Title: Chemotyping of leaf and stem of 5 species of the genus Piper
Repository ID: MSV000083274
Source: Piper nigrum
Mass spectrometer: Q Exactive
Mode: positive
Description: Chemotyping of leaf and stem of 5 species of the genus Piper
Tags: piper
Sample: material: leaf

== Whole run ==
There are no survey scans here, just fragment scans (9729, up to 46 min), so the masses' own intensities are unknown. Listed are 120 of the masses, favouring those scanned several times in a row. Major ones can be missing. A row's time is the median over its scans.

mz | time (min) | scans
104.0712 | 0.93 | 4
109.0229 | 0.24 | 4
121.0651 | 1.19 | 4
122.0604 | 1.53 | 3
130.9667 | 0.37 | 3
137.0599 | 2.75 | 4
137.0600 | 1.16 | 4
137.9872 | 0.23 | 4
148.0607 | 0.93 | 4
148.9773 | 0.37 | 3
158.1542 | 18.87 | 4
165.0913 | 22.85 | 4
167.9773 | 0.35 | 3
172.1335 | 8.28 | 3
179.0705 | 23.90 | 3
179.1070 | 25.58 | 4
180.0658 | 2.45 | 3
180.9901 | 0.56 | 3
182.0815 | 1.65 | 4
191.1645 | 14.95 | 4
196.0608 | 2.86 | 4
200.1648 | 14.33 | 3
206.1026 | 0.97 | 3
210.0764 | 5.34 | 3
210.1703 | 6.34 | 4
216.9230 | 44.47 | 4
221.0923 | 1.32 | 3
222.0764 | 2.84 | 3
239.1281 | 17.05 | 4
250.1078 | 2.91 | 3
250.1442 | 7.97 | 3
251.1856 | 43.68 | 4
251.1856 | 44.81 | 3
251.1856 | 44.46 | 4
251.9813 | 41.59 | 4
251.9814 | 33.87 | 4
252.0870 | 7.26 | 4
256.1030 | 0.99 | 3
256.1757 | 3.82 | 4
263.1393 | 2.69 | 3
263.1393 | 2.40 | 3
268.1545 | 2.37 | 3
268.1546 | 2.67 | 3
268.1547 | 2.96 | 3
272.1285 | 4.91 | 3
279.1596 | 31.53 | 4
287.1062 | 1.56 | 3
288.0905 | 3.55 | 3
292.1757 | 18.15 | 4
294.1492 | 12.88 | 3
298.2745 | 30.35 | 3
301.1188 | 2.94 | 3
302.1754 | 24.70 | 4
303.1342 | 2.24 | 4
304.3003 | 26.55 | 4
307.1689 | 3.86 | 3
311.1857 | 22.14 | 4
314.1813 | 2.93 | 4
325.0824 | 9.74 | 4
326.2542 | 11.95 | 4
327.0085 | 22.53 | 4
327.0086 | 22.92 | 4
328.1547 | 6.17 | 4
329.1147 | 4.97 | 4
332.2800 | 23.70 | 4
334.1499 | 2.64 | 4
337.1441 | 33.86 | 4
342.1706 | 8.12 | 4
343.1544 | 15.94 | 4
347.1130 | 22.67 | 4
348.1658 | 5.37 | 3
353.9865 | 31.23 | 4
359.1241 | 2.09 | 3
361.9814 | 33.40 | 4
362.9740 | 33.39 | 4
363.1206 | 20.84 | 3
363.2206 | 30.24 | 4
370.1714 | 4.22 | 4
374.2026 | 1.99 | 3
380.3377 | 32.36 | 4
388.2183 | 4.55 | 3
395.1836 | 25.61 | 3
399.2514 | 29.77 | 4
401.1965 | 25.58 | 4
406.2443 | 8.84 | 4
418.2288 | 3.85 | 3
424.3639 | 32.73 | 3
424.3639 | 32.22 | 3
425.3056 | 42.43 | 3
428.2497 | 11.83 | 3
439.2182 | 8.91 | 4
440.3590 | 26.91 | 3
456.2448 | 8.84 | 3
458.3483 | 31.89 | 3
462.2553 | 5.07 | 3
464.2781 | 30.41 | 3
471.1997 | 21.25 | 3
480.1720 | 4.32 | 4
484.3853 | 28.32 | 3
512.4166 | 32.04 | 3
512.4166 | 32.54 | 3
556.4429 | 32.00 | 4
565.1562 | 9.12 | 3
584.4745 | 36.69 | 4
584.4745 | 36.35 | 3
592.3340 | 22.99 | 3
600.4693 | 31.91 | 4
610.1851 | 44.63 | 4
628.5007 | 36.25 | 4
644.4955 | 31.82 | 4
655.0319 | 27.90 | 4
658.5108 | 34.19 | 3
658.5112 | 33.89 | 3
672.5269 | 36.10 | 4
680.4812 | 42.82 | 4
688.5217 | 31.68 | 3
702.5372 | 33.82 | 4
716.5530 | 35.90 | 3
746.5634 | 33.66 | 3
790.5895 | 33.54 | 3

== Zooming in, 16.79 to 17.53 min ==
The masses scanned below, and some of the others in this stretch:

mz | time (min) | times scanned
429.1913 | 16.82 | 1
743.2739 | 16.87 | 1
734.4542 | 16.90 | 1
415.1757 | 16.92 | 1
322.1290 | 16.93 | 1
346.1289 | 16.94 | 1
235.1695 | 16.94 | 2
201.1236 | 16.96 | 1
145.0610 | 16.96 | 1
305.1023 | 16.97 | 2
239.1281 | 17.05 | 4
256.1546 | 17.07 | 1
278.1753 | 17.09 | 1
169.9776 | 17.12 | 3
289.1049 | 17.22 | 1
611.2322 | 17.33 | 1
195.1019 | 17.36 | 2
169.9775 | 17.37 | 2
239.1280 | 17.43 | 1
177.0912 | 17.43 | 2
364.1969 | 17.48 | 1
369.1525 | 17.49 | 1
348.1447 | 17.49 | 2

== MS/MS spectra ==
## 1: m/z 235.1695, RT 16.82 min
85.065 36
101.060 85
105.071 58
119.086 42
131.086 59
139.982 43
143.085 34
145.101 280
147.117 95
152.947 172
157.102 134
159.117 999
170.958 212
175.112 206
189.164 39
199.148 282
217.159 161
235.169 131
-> Composition C15H23O2+; not identified further.
Peak formulas, by exact mass:
  101.060: C5H9O2+
  105.071: C8H9+
  119.086: C9H11+
  131.086: C10H11+
  145.101: C11H13+
  147.117: C11H15+
  157.102: C12H13+
  159.117: C12H15+
  175.112: C12H15O+
  199.148: C15H19+
  217.159: C15H21O+
  235.169: C15H23O2+ precursor

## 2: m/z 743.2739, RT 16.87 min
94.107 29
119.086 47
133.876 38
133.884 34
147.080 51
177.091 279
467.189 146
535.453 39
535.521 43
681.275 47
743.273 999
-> Tentative composition C32H48NaO18+.
Peak formulas, by exact mass:
  119.086: C9H11+
  147.080: C10H11O+
  177.091: C11H13O2+
  467.189: C21H32NaO10+
  681.275: C31H46NaO15+
  743.273: C32H48NaO18+ precursor

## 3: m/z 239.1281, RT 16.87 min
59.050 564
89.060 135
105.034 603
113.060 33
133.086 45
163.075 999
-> C13H19O4+; most likely C13H18O4 as [M+H]+. No structure assigned.
Candidates for C13H18O4 [M+H]+, with the chance of each:
  2-[2-(2-methoxyethoxy)ethoxy]-1-phenylethanone, COCCOCCOCC(=O)c1ccccc1 14%
  1-(2-hydroxypropoxy)propan-2-yl benzoate, CC(O)COCC(C)OC(=O)c1ccccc1 9%
  something else 77%
Peak formulas, by exact mass:
  59.050: C3H7O+
  89.060: C4H9O2+
  105.034: C7H5O+
  133.086: C6H13O3+
  163.075: C10H11O2+

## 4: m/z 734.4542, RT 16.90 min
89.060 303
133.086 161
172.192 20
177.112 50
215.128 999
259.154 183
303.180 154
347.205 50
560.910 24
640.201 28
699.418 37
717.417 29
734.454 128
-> C33H68NO16+; most likely C33H64O16 as [M+NH4]+. No structure assigned.
Peak formulas, by exact mass:
  89.060: C4H9O2+
  133.086: C6H13O3+
  177.112: C8H17O4+
  215.128: C11H19O4+
  259.154: C13H23O5+
  303.180: C15H27O6+
  734.454: C33H68NO16+ precursor

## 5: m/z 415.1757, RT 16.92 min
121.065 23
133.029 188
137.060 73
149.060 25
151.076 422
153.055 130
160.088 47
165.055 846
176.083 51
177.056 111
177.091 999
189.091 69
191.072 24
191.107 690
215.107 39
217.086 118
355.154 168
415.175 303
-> Composition C23H27O7+; not identified further.
Peak formulas, by exact mass:
  133.029: C8H5O2+
  137.060: C8H9O2+
  151.076: C9H11O2+
  153.055: C8H9O3+
  165.055: C9H9O3+
  177.056: C10H9O3+
  177.091: C11H13O2+
  189.091: C12H13O2+
  191.107: C12H15O2+
  217.086: C13H13O3+
  355.154: C21H23O5+
  415.175: C23H27O7+ precursor

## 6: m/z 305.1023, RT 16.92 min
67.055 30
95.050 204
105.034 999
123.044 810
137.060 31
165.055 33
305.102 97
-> Composition C16H17O6+; not identified further.
Peak formulas, by exact mass:
  95.050: C6H7O+
  105.034: C7H5O+
  123.044: C7H7O2+
  305.102: C16H17O6+ precursor

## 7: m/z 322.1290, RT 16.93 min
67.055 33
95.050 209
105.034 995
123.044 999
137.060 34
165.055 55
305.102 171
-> Composition C16H20NO6+; not identified further.
Peak formulas, by exact mass:
  95.050: C6H7O+
  105.034: C7H5O+
  123.044: C7H7O2+
  165.055: C9H9O3+
  305.102: C16H17O6+

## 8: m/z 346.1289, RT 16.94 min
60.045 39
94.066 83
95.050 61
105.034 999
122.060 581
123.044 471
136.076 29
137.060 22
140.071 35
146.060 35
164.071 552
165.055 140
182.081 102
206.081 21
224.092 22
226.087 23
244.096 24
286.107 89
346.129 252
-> Composition C18H20NO6+; not identified further. Class: Benzene and substituted derivatives.
Peak formulas, by exact mass:
  94.066: C6H8N+
  95.050: C6H7O+
  105.034: C7H5O+
  122.060: C7H8NO+
  123.044: C7H7O2+
  164.071: C9H10NO2+
  165.055: C9H9O3+
  182.081: C9H12NO3+
  286.107: C16H16NO4+
  346.129: C18H20NO6+ precursor

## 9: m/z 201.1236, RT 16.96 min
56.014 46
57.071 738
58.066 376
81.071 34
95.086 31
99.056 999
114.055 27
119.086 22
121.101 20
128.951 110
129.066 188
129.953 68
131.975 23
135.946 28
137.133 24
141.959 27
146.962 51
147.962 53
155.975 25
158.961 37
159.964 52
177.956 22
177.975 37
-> Composition C9H17N2O3+; not identified further.
Peak formulas, by exact mass:
  56.014: C2H2NO+
  57.071: C4H9+
  58.066: C3H8N+
  99.056: C4H7N2O+
  129.066: C5H9N2O2+

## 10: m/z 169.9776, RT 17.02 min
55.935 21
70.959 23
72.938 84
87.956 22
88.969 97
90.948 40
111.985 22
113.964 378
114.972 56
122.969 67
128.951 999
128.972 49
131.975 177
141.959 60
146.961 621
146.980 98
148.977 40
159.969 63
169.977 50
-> Reads as inorganic or metal-containing ion.

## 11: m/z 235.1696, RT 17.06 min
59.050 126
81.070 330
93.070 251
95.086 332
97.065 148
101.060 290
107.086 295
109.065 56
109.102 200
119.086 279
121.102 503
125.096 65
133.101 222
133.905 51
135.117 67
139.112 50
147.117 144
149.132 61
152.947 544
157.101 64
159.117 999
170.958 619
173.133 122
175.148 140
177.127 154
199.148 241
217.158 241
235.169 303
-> Composition C15H23O2+; not identified further.
Peak formulas, by exact mass:
  59.050: C3H7O+
  81.070: C6H9+
  93.070: C7H9+
  95.086: C7H11+
  97.065: C6H9O+
  101.060: C5H9O2+
  107.086: C8H11+
  109.065: C7H9O+
  109.102: C8H13+
  119.086: C9H11+
  121.102: C9H13+
  125.096: C8H13O+
  133.101: C10H13+
  135.117: C10H15+
  139.112: C9H15O+
  147.117: C11H15+
  149.132: C11H17+
  157.101: C12H13+
  159.117: C12H15+
  173.133: C13H17+
  175.148: C13H19+
  177.127: C12H17O+
  199.148: C15H19+
  235.169: C15H23O2+ precursor

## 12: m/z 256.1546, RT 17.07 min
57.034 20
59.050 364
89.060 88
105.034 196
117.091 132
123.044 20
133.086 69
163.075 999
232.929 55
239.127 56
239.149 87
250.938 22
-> Elutes with scan 3, and together they fit one molecule, C13H18O4, as [M+H]+ there and [M+NH4]+ here. So this ion is probably C13H22NO4+.
Candidates for C13H18O4 [M+NH4]+, with the chance of each:
  1-(2-hydroxypropoxy)propan-2-yl benzoate, CC(O)COCC(C)OC(=O)c1ccccc1 13%
  1-(1-hydroxypropan-2-yloxy)propan-2-yl benzoate, CC(CO)OCC(C)OC(=O)c1ccccc1 10%
  2-(2-hydroxypropoxy)propyl benzoate, CC(O)COC(C)COC(=O)c1ccccc1 4%
  2-(1-hydroxypropan-2-yloxy)propyl benzoate, CC(CO)OC(C)COC(=O)c1ccccc1 3%
  something else 70%
Peak formulas, by exact mass:
  59.050: C3H7O+
  89.060: C4H9O2+
  105.034: C7H5O+
  117.091: C6H13O2+
  133.086: C6H13O3+
  163.075: C10H11O2+

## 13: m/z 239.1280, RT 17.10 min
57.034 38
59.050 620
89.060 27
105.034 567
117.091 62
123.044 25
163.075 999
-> C13H19O4+; most likely C13H18O4 as [M+H]+. No structure assigned.
Candidates for C13H18O4 [M+H]+, with the chance of each:
  2-[2-(2-methoxyethoxy)ethoxy]-1-phenylethanone, COCCOCCOCC(=O)c1ccccc1 14%
  1-(2-hydroxypropoxy)propan-2-yl benzoate, CC(O)COCC(C)OC(=O)c1ccccc1 9%
  something else 77%
Peak formulas, by exact mass:
  59.050: C3H7O+
  105.034: C7H5O+
  117.091: C6H13O2+
  163.075: C10H11O2+

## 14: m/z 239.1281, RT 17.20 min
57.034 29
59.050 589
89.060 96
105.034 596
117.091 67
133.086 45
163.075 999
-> C13H19O4+; most likely C13H18O4 as [M+H]+. No structure assigned.
Candidates for C13H18O4 [M+H]+, with the chance of each:
  2-[2-(2-methoxyethoxy)ethoxy]-1-phenylethanone, COCCOCCOCC(=O)c1ccccc1 14%
  1-(2-hydroxypropoxy)propan-2-yl benzoate, CC(O)COCC(C)OC(=O)c1ccccc1 9%
  something else 77%
Peak formulas, by exact mass:
  59.050: C3H7O+
  89.060: C4H9O2+
  105.034: C7H5O+
  117.091: C6H13O2+
  133.086: C6H13O3+
  163.075: C10H11O2+

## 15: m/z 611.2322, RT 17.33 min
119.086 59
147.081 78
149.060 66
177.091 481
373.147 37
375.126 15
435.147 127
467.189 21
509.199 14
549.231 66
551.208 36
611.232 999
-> Fragments with one fitting formula: 119.086 C9H11+. Ranked ion formulas (unconfirmed): C24H39N2O16+ 0.22.

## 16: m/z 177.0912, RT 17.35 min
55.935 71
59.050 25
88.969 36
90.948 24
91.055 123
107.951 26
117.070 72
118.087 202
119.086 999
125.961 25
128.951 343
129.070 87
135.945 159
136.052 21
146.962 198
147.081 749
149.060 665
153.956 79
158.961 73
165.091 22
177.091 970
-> Composition C11H13O2+; not identified further.
Candidates for C11H14O3 [M+H-H2O]+, with the chance of each:
  1-(6-methyl-1,3-benzodioxol-5-yl)propan-2-ol, Cc1cc2c(cc1CC(C)O)OCO2 18%
  1-(7-methyl-1,3-benzodioxol-5-yl)propan-2-ol, Cc1cc(CC(C)O)cc2c1OCO2 4%
  (6-propyl-1,3-benzodioxol-5-yl)methanol, CCCc1cc2c(cc1CO)OCO2 3%
  something else 75%
Peak formulas, by exact mass:
  91.055: C7H7+
  117.070: C9H9+
  119.086: C9H11+
  129.070: C10H9+
  147.081: C10H11O+
  149.060: C9H9O2+
  177.091: C11H13O2+ precursor

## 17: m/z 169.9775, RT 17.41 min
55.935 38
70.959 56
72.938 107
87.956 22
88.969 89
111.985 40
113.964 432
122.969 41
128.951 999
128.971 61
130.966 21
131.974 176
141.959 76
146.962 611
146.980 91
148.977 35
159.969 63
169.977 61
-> Reads as inorganic or metal-containing ion.

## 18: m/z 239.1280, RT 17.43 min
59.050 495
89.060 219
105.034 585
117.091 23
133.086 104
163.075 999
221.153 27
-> C13H19O4+; most likely C13H18O4 as [M+H]+. No structure assigned.
Candidates for C13H18O4 [M+H]+, with the chance of each:
  2-[2-(2-methoxyethoxy)ethoxy]-1-phenylethanone, COCCOCCOCC(=O)c1ccccc1 14%
  1-(2-hydroxypropoxy)propan-2-yl benzoate, CC(O)COCC(C)OC(=O)c1ccccc1 9%
  something else 77%
Peak formulas, by exact mass:
  59.050: C3H7O+
  89.060: C4H9O2+
  105.034: C7H5O+
  133.086: C6H13O3+
  163.075: C10H11O2+

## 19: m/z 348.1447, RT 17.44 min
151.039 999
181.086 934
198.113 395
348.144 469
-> Composition C18H22NO6+; not identified further.
Peak formulas, by exact mass:
  151.039: C8H7O3+
  181.086: C10H13O3+
  198.113: C10H16NO3+
  348.144: C18H22NO6+ precursor

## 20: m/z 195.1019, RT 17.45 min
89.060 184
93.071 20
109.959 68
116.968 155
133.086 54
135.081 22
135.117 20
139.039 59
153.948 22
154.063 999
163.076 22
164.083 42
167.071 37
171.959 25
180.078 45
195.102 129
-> Composition C11H15O3+; not identified further.
Peak formulas, by exact mass:
  139.039: C7H7O3+
  154.063: C8H10O3+•
  195.102: C11H15O3+ precursor

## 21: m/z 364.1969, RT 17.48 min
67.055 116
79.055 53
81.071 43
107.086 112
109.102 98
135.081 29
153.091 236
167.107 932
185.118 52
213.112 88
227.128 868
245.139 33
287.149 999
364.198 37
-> C16H30NO8+; most likely C16H26O8 as [M+NH4]+. No structure assigned.
Peak formulas, by exact mass:
  67.055: C5H7+
  79.055: C6H7+
  81.071: C6H9+
  107.086: C8H11+
  109.102: C8H13+
  153.091: C9H13O2+
  167.107: C10H15O2+
  185.118: C10H17O3+
  213.112: C11H17O4+
  227.128: C12H19O4+
  287.149: C14H23O6+
  364.198: C16H30NO8+ precursor

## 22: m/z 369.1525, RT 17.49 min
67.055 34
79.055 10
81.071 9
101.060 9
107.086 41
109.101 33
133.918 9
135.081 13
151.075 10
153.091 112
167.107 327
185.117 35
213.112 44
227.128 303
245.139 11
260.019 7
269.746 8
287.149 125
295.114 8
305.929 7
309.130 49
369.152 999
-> Appears at about the same time as scan 21, and together they fit one molecule, C16H26O8, as [M+NH4]+ there and [M+Na]+ here. So this ion is probably C16H26NaO8+.
Candidates for C16H26O8 [M+Na]+, with the chance of each:
  2,7,8-triacetyloxyoctyl acetate, CC(=O)OCC(CCCCC(COC(C)=O)OC(C)=O)OC(C)=O 6%
  COC(=O)C(C)(CCOC(C)=O)CC(CCOC(C)=O)OC(C)=O 5%
  [6-acetyloxy-2,5-bis(acetyloxymethyl)hexyl] acetate, CC(=O)OCC(CCC(COC(C)=O)COC(C)=O)COC(C)=O 4%
  something else 85%
Peak formulas, by exact mass:
  67.055: C5H7+
  107.086: C8H11+
  109.101: C8H13+
  153.091: C9H13O2+
  167.107: C10H15O2+
  213.112: C11H17O4+
  227.128: C12H19O4+
  287.149: C14H23O6+
  369.152: C16H26NaO8+ precursor

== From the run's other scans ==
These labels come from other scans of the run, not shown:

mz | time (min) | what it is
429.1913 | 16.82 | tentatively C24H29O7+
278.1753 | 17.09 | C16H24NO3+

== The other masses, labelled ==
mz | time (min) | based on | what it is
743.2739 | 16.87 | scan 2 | tentatively C32H48NaO18+
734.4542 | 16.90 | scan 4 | probably C33H64O16 [M+NH4]+, in a PEG-type series, so probably a contaminant
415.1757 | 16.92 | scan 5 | C23H27O7+
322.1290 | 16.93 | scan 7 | C16H20NO6+
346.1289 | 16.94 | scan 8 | C18H20NO6+
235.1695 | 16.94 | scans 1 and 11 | C15H23O2+
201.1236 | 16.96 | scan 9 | C9H17N2O3+
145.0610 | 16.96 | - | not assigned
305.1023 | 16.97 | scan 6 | C16H17O6+
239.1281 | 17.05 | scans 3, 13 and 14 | probably C13H18O4 [M+H]+
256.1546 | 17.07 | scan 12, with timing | probably [M+NH4]+ of the molecule that gives 239.1281 (C13H18O4)
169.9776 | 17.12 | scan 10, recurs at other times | probably an inorganic or metal-containing ion (perhaps background, or a peak's tail)
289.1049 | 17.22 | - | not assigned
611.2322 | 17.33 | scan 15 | not assigned
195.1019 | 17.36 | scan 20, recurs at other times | C11H15O3+ (perhaps background, or a peak's tail)
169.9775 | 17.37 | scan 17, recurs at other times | probably an inorganic or metal-containing ion (perhaps background, or a peak's tail)
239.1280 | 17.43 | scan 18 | probably C13H18O4 [M+H]+
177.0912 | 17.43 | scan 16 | C11H13O2+
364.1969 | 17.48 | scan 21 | probably C16H26O8 [M+NH4]+
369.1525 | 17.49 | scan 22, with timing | probably [M+Na]+ of the molecule that gives 364.1969 (C16H26O8)
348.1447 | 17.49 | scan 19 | C18H22NO6+

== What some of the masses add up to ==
- At 17.05 min, 2 masses probably come from one molecule, C13H18O4: 239.1281 [M+H]+ and 256.1546 [M+NH4]+.
- At 17.48 min, 2 masses probably come from one molecule, C16H26O8: 364.1969 [M+NH4]+ and 369.1525 [M+Na]+.